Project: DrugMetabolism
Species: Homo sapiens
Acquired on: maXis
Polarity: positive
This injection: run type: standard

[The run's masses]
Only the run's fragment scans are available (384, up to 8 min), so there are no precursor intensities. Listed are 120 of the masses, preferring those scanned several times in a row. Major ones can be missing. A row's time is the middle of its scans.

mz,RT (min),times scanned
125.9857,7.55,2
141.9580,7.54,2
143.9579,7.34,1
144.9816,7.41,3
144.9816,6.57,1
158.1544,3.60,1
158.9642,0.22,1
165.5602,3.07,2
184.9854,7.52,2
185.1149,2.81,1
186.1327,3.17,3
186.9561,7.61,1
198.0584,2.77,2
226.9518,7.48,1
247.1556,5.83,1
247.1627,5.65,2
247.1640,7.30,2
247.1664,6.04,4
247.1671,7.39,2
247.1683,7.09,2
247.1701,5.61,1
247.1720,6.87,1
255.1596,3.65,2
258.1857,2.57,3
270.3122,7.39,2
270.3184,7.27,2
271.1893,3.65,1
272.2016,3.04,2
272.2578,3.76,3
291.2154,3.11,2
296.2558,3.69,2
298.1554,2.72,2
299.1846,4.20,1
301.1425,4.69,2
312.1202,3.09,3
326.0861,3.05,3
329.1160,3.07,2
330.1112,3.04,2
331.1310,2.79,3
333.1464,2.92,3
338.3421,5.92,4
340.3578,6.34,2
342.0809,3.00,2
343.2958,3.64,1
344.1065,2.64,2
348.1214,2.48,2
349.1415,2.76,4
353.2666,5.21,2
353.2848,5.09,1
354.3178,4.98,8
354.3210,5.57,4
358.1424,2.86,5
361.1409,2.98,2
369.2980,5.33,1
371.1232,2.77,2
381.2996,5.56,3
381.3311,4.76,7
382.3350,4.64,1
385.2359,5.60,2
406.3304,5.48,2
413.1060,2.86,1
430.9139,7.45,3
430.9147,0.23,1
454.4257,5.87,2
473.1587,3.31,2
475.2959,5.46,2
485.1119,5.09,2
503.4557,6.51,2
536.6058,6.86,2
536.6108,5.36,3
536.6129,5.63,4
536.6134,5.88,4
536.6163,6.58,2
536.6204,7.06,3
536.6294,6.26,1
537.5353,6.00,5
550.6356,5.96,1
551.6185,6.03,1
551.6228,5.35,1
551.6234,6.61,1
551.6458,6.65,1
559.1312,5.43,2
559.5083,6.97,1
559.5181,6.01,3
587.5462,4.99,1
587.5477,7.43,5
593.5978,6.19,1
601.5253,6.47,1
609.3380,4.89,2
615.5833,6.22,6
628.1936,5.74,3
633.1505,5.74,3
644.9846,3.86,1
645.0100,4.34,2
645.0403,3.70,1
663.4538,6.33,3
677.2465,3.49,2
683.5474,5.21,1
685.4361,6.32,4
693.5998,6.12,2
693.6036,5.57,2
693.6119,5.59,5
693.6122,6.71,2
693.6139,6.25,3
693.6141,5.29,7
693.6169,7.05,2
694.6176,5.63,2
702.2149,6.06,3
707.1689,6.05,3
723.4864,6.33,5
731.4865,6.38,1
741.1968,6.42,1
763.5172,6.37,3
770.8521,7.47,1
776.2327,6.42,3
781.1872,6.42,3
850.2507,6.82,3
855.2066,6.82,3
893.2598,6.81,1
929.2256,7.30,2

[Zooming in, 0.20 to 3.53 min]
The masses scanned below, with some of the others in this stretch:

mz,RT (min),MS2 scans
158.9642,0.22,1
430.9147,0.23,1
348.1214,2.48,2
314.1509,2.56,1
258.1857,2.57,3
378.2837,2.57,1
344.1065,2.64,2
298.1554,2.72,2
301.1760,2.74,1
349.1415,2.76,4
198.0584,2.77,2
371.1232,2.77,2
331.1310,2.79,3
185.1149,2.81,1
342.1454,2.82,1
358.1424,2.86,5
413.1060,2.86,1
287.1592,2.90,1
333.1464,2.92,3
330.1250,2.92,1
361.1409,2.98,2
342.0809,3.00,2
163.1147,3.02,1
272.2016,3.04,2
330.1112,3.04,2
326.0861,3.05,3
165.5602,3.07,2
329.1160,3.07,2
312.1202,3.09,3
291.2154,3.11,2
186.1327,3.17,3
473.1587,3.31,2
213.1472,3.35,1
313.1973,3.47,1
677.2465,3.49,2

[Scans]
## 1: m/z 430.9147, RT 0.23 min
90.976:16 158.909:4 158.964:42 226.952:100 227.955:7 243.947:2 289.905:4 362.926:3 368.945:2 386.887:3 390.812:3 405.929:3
Likely salt cluster ion. (p = 0.80)

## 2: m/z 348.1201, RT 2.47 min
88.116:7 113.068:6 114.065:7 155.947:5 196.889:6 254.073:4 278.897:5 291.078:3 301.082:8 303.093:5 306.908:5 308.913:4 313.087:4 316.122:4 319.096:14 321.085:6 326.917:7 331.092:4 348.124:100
Tentative composition C21H18NO4+. A better scan would help confirm this.

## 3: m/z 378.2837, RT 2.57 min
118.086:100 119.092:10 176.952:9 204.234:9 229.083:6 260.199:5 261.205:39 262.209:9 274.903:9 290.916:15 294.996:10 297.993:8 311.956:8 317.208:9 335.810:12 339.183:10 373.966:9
Small ions: 118.086 C5H12NO2+. Ranked ion formulas (unconfirmed): C19H40NO6+, score 0.12.

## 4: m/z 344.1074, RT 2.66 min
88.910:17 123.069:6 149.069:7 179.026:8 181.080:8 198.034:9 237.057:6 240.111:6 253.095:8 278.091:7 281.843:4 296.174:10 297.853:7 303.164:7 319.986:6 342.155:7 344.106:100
Tentative composition C17H18N3O3S+. A better scan would help confirm this.

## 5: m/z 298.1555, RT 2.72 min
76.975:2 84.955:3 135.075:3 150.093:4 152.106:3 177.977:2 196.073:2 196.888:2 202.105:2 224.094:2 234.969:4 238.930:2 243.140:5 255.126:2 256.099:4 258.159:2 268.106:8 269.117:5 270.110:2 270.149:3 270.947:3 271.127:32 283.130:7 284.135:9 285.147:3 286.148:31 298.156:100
Tentative composition C17H20N3O2+. A better scan would help confirm this.

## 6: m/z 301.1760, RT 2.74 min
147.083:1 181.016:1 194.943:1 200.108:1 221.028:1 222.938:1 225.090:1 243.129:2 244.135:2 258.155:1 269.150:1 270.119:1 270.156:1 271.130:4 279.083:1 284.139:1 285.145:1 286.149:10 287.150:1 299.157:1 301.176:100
Ranked ion formulas (unconfirmed): C14H25N2O5+, score 0.09.

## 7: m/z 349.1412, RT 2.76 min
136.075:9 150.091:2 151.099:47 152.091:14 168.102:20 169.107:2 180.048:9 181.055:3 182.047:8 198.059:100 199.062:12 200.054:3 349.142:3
Tentative composition C20H22NaO4+. This ion alone may not settle the call. Some main peaks are unassigned, so the spectrum may be mixed.

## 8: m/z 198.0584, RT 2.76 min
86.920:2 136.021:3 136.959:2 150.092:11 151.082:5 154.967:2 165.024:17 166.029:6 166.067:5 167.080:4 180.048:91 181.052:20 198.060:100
Ion C9H12NO2S+, likely [M+H]+ of C9H11NO2S; structure open. (p = 0.83).
Peak assignments: 198.060: C9H12NO2S+ precursor; 180.048: C9H10NOS+ (loss of H2O); 150.092: C9H12NO+ (loss of OS)

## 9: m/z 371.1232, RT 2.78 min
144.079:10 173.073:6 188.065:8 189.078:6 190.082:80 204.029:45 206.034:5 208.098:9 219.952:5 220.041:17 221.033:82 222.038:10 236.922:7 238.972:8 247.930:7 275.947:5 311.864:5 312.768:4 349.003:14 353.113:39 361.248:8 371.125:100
Losses from the precursor: H2O to 353.113.

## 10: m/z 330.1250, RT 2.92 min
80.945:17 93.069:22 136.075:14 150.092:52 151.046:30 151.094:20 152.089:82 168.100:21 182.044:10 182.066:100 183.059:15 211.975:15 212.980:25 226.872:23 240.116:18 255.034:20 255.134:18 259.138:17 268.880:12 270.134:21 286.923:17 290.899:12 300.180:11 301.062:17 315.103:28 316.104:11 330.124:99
Tentative composition C17H20N3O2S+.

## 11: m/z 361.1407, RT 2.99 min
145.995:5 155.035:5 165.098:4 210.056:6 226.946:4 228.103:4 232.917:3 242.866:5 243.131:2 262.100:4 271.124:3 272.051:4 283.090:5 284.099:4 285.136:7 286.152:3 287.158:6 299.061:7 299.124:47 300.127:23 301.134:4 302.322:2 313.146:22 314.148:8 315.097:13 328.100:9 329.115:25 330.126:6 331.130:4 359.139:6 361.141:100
Tentative composition C18H21N2O6+.

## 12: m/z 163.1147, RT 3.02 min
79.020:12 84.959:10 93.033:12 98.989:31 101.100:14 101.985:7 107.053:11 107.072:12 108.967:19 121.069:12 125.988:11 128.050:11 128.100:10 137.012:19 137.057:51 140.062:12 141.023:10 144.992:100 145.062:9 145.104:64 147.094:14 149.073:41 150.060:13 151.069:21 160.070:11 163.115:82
Tentative composition C8H19OS+. The call may need more than this one scan. Some main peaks are unassigned, so the spectrum may be mixed.

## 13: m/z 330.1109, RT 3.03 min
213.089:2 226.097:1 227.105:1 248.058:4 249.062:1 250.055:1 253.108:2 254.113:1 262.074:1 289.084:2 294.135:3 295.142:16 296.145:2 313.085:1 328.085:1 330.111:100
Tentative composition C16H17ClN5O+. (p = 0.63).
Peak assignments: 330.111: C16H17ClN5O+ precursor; 313.085: C16H14ClN4O+ (loss of NH3); 294.135: C16H16N5O+ (loss of HCl); 289.084: C14H14ClN4O+ (loss of C2H3N); 262.074: C13H13ClN3O+ (loss of C3H4N2); 253.108: C14H13N4O+ (loss of C2H4ClN); 248.058: C12H11ClN3O+ (loss of C4H6N2)

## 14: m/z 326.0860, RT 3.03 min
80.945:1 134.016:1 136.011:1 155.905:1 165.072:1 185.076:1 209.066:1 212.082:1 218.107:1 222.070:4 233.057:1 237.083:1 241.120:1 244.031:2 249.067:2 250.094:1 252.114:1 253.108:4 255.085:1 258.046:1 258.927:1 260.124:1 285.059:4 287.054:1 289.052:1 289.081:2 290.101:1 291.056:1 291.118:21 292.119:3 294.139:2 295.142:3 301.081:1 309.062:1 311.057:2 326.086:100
[M+H]+ of C18H13ClFN3; best candidate, uncertain: Midazolam, Cc1ncc2n1-c1ccc(Cl)cc1C(c1ccccc1F)=NC2. (p = 0.58). Likely class: Benzodiazepines.
Chance of each structure for C18H13ClFN3 [M+H]+: Midazolam, Cc1ncc2n1-c1ccc(Cl)cc1C(c1ccccc1F)=NC2 (0.58); other (0.42)
Peak assignments: 326.086: C18H14ClFN3+ precursor; 285.059: C16H11ClFN2+ (loss of C2H3N); 258.046: C15H10ClFN+ (loss of C3H4N2); 244.031: C14H8ClFN+ (loss of C4H6N2); 237.083: C15H10FN2+ (loss of C3H4ClN); 222.070: C15H9FN+ (loss of C3H5ClN2); 185.076: C13H10F+ (loss of C5H4ClN3)

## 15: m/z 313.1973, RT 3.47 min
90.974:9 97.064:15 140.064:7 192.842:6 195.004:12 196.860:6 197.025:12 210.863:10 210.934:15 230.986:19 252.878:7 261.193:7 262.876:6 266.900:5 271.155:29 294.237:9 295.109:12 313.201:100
Tentative composition C17H29O5+. A better scan would help confirm this.

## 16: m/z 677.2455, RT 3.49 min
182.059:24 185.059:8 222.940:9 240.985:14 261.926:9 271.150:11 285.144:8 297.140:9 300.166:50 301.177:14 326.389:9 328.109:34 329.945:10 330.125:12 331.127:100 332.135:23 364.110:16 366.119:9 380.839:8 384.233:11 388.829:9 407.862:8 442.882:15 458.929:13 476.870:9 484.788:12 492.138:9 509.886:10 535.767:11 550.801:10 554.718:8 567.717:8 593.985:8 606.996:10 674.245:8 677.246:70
Ranked ion formulas (unconfirmed): C30H47O13P2+, score 0.15.

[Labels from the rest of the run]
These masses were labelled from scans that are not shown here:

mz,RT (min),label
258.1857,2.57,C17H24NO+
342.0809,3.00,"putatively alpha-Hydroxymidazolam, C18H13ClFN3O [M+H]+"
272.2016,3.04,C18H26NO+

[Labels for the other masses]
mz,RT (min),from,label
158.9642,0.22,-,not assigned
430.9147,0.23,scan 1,probably a salt cluster ion
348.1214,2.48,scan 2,tentatively C21H18NO4+
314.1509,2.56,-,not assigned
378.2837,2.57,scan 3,not assigned
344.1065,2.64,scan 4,tentatively C17H18N3O3S+
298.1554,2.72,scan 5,tentatively C17H20N3O2+
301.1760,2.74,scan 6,not assigned
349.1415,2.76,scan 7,tentatively C20H22NaO4+ (the spectrum may be mixed)
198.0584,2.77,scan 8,probably C9H11NO2S [M+H]+
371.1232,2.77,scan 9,not assigned
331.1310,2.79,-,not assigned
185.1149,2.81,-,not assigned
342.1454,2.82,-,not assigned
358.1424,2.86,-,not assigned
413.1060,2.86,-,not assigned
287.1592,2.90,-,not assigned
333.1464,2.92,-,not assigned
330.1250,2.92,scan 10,tentatively C17H20N3O2S+
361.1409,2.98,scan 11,tentatively C18H21N2O6+
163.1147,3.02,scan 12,tentatively C8H19OS+ (the spectrum may be mixed)
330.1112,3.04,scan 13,tentatively C16H17ClN5O+
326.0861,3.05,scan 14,"tentatively Midazolam, C18H13ClFN3 [M+H]+"
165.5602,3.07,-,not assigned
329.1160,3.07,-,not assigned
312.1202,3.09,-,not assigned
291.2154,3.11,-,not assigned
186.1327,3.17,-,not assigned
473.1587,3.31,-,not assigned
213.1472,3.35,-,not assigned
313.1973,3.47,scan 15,tentatively C17H29O5+
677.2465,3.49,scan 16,not assigned